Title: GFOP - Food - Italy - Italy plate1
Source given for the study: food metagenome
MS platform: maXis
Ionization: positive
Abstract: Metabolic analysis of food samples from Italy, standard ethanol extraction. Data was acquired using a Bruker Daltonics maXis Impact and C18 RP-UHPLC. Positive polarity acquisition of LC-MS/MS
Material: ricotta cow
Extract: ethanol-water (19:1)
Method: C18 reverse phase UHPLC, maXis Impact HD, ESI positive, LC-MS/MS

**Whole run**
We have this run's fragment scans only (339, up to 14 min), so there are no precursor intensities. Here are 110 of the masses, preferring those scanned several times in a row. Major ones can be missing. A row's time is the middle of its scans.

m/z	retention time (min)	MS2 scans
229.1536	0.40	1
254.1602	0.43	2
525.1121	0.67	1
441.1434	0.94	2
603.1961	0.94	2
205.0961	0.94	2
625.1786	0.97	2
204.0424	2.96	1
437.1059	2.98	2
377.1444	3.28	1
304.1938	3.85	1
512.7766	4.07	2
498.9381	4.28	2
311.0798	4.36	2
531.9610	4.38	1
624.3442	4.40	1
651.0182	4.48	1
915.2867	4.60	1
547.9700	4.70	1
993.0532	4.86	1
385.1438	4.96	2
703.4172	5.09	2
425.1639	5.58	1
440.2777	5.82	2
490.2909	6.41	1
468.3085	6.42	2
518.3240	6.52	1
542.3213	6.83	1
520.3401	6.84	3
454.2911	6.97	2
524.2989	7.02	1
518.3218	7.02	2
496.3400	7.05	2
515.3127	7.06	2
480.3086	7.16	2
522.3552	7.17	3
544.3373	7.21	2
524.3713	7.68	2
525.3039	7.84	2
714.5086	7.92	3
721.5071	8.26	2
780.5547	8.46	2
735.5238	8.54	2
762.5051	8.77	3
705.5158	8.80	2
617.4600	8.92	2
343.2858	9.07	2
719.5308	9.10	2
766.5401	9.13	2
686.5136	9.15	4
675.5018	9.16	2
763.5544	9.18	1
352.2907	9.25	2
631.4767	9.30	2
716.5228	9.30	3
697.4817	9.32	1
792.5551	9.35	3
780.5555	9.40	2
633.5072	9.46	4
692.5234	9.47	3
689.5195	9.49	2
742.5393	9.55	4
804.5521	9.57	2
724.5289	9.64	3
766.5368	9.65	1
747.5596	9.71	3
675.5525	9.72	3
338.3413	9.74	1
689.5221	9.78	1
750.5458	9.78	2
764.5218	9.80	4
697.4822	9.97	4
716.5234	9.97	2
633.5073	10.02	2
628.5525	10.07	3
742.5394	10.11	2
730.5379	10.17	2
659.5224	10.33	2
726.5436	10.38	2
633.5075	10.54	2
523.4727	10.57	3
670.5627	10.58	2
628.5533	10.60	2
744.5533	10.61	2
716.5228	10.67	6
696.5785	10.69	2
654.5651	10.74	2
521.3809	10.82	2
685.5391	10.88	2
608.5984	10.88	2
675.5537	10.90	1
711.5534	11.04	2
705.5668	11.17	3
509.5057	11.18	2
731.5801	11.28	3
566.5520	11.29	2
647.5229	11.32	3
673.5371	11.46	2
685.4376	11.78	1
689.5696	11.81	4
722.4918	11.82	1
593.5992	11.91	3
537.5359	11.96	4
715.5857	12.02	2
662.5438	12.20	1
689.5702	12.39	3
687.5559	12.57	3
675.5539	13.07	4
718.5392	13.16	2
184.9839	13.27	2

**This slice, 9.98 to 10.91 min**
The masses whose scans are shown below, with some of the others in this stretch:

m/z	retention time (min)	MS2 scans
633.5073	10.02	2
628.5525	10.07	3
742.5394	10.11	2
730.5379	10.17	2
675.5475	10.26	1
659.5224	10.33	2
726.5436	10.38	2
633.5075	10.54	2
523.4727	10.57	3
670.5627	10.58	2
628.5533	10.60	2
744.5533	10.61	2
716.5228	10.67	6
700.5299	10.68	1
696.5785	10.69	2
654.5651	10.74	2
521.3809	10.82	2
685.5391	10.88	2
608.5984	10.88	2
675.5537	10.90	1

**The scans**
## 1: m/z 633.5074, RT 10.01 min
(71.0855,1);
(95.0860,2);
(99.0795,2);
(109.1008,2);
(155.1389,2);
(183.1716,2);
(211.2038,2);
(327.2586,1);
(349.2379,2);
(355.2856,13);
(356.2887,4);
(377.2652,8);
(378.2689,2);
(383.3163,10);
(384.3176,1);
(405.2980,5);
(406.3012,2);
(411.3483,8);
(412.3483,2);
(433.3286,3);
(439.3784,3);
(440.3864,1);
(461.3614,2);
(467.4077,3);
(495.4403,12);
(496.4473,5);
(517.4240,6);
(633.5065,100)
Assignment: Ion formula C39H69O6+; adduct and structure open. A better scan would help confirm this.

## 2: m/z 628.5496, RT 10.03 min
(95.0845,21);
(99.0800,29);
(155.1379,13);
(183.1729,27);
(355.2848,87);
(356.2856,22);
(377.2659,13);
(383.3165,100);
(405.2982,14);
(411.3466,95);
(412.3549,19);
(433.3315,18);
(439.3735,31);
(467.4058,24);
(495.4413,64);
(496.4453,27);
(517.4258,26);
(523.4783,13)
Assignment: Best ion formula, uncertain: C37H74NO6+. Another ion of the same compound would help confirm this.

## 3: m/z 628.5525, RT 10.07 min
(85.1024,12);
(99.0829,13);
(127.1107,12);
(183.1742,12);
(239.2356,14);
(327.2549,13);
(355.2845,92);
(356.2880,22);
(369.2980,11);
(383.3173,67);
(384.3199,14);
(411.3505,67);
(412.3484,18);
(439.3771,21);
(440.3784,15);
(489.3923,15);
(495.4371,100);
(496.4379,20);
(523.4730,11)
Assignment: Best ion formula, uncertain: C37H74NO6+. Another ion of the same compound would help confirm this.

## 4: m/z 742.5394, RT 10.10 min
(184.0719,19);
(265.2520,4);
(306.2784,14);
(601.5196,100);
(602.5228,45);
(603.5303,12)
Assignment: Ion formula C41H77NO8P+; adduct and structure open.

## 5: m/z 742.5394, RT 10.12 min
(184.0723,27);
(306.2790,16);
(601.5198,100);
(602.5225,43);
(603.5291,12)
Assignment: Ion formula C41H77NO8P+; adduct and structure open.

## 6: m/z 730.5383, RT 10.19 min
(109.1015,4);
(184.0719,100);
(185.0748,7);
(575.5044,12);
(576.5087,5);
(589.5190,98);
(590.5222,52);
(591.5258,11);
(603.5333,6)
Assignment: Ion formula C40H77NO8P+; adduct and structure open. Estimated probability 0.99. Likely class: Glycerophospholipids.
Fragment ions: m/z 590.5222 C34H73NO4P+; m/z 603.5333 C39H71O4+

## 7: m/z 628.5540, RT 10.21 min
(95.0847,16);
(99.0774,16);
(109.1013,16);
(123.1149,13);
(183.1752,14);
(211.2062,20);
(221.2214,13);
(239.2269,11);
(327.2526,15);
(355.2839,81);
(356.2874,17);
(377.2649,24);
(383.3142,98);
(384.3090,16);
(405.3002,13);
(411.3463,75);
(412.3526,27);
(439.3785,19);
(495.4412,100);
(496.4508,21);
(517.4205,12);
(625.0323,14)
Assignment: Precursor ion composition C37H74NO6+; no structure assigned.
Fragment ions: m/z 95.0847 C7H11+; m/z 109.1013 C8H13+; m/z 123.1149 C9H15+; m/z 327.2526 C22H33NO+•; m/z 383.3142 C23H43O4+; m/z 384.3090 C22H42NO4+; m/z 495.4412 C34H57NO+•

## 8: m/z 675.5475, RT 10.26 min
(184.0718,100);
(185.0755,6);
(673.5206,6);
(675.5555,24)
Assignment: Ion C37H76N2O6P+, likely [M+H]+ of C37H75N2O6P; structure open. Estimated probability 0.94.

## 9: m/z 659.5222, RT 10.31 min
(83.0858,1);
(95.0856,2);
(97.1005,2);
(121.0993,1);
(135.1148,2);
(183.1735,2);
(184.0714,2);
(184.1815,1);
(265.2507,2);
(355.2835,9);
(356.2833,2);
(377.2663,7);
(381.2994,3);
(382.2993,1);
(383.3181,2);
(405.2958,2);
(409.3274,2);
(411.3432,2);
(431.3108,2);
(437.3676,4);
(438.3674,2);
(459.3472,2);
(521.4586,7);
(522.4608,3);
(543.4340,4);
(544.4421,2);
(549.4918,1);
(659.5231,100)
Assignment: Low-mass fragments fit 97.1005 C7H13+, 95.0856 C7H11+, 83.0858 C6H11+.

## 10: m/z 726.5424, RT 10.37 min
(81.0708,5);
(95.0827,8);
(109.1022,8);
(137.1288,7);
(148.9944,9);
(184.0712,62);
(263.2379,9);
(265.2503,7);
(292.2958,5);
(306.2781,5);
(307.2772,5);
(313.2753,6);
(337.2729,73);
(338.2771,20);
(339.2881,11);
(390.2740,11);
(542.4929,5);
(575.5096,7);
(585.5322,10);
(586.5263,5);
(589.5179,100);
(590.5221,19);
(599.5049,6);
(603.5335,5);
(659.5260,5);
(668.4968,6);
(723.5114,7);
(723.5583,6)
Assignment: Ion C41H77NO7P+, likely [M+H]+ of C41H76NO7P; structure open. Estimated probability 0.90. Likely class: Glycerophospholipids.
Fragment ions: m/z 265.2503 C18H33O+; m/z 306.2781 C20H36NO+; m/z 337.2729 C21H37O3+; m/z 339.2881 C21H39O3+; m/z 575.5096 C34H72O4P+; m/z 585.5322 C36H74O3P+; m/z 586.5263 C35H73NO3P+; m/z 589.5179 C38H69O4+; m/z 603.5335 C39H71O4+; m/z 668.4968 C38H71NO6P+ loss of C3H6O

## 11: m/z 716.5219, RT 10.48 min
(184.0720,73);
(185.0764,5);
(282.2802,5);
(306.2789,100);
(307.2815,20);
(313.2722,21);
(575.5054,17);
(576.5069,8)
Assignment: Ion formula C39H75NO8P+; adduct and structure open.

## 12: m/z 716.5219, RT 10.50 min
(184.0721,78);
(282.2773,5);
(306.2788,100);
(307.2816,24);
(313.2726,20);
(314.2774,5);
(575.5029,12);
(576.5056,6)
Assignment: Ion formula C39H75NO8P+; adduct and structure open.

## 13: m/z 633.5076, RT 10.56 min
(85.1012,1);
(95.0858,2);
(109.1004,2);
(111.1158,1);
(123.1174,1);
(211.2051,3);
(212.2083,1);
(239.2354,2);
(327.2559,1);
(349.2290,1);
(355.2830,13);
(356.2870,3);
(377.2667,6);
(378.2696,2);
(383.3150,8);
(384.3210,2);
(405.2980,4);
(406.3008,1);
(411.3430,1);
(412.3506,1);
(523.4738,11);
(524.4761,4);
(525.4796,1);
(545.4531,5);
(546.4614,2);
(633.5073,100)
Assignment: Low-mass fragments fit 111.1158 C8H15+, 109.1004 C8H13+.

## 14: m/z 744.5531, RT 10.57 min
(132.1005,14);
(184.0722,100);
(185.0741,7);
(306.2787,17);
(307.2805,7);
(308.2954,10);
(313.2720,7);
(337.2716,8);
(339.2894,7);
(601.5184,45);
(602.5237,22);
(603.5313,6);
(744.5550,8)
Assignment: Ion formula C41H79NO8P+; adduct and structure open. Estimated probability 0.99. Likely class: Glycerophospholipids.
Fragment ions: m/z 132.1005 C6H14NO2+; m/z 313.2720 C19H37O3+; m/z 337.2716 C21H37O3+; m/z 603.5313 C39H71O4+; m/z 744.5550 C41H79NO8P+ (precursor)

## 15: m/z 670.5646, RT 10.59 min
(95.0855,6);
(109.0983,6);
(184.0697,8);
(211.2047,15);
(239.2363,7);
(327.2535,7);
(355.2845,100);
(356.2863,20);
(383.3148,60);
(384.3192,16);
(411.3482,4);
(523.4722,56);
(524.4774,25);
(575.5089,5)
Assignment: Ion formula C39H76NO7+; adduct and structure open. Estimated probability 0.93.
Fragment ions: m/z 95.0855 C7H11+; m/z 211.2047 C14H27O+; m/z 239.2363 C16H31O+; m/z 355.2845 C24H37NO+•; m/z 383.3148 C23H43O4+; m/z 523.4722 C36H61NO+•

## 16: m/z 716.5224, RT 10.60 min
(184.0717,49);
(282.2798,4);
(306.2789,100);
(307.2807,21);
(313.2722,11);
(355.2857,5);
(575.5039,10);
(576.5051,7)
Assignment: Best ion formula, uncertain: C39H75NO8P+. A better scan would help confirm this.

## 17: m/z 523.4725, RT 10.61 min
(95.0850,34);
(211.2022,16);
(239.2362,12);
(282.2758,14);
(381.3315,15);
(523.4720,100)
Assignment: Best ion formula, uncertain: C33H63O4+. Estimated probability 0.64.
Fragment ions: m/z 95.0850 C7H11+; m/z 239.2362 C16H31O+; m/z 381.3315 C24H45O3+; m/z 523.4720 C33H63O4+ (precursor)

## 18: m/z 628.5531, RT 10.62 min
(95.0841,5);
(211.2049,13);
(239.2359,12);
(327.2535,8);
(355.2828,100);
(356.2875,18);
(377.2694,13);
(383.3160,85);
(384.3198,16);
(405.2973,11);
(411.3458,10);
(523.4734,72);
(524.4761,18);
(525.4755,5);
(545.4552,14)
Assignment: Ion formula C37H74NO6+; adduct and structure open. Estimated probability 1.00.
Fragment ions: m/z 95.0841 C7H11+; m/z 211.2049 C14H27O+; m/z 239.2359 C16H31O+; m/z 355.2828 C21H39O4+; m/z 411.3458 C25H47O4+; m/z 523.4734 C36H61NO+•

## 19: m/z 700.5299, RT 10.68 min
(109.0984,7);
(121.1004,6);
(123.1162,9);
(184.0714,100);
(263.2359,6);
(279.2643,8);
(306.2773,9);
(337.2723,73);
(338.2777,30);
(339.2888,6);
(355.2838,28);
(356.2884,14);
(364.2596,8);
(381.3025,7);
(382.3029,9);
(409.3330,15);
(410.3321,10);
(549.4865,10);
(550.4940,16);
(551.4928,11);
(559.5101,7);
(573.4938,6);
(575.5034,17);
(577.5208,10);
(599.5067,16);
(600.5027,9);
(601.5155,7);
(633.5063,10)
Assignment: Best ion formula, uncertain: C39H75NO7P+. Estimated probability 0.75. Likely class: Glycerophospholipids.
Fragment ions: m/z 121.1004 C9H13+; m/z 123.1162 C9H15+; m/z 263.2359 C18H31O+; m/z 306.2773 C20H36NO+; m/z 337.2723 C21H37O3+; m/z 355.2838 C24H37NO+•; m/z 382.3029 C19H45NO4P+; m/z 573.4938 C34H70O4P+; m/z 601.5155 C39H69O4+

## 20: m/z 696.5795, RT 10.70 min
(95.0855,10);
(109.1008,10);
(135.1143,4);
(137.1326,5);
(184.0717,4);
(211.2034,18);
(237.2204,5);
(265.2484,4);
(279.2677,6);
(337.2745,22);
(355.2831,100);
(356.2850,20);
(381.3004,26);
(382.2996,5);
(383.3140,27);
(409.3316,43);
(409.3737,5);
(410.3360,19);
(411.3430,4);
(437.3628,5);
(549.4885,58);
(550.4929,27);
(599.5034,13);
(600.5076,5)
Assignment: Ion formula C41H78NO7+; adduct and structure open. Estimated probability 0.95.
Fragment ions: m/z 95.0855 C7H11+; m/z 109.1008 C8H13+; m/z 211.2034 C14H27O+; m/z 237.2204 C16H29O+; m/z 279.2677 C19H35O+; m/z 337.2745 C24H35N+•; m/z 355.2831 C21H39O4+; m/z 381.3004 C26H39NO+•; m/z 383.3140 C23H43O4+; m/z 411.3430 C25H47O4+; m/z 549.4885 C38H63NO+•

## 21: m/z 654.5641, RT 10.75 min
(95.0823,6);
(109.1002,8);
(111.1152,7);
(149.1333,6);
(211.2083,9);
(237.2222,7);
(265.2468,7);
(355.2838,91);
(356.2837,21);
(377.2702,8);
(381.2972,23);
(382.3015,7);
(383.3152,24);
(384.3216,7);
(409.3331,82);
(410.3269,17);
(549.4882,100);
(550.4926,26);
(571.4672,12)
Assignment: Ion formula C39H76NO6+; adduct and structure open. Estimated probability 1.00.
Fragment ions: m/z 109.1002 C8H13+; m/z 111.1152 C8H15+; m/z 355.2838 C24H37NO+•; m/z 381.2972 C23H41O4+; m/z 549.4882 C38H63NO+•

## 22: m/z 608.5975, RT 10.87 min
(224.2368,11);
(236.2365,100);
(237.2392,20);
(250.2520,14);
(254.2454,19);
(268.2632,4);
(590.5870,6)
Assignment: Tentatively the lipid Cer 39:1;O2 (C39H77NO3, [M+H]+). Estimated probability 0.66.
Fragment ions: m/z 224.2368 C15H30N+; m/z 236.2365 C16H30N+; m/z 250.2520 C17H32N+; m/z 254.2454 C16H32NO+

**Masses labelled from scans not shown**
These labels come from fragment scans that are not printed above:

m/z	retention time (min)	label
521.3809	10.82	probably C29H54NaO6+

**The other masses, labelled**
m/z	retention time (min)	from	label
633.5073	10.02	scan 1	probably C39H69O6+
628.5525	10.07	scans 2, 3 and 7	tentatively C37H74NO6+
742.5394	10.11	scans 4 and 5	probably C41H77NO8P+
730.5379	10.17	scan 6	C40H77NO8P+
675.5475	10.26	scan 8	probably C37H75N2O6P [M+H]+
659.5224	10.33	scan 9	no label
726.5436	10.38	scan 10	probably C41H76NO7P [M+H]+
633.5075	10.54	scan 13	no label
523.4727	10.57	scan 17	tentatively C33H63O4+
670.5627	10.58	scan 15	C39H76NO7+
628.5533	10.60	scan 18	C37H74NO6+
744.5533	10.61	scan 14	C41H79NO8P+
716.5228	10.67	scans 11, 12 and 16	probably C39H75NO8P+
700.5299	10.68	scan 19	tentatively C39H75NO7P+
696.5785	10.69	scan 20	C41H78NO7+
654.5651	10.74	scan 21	C39H76NO6+
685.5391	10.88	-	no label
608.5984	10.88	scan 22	tentatively Cer 39:1;O2, C39H77NO3 [M+H]+
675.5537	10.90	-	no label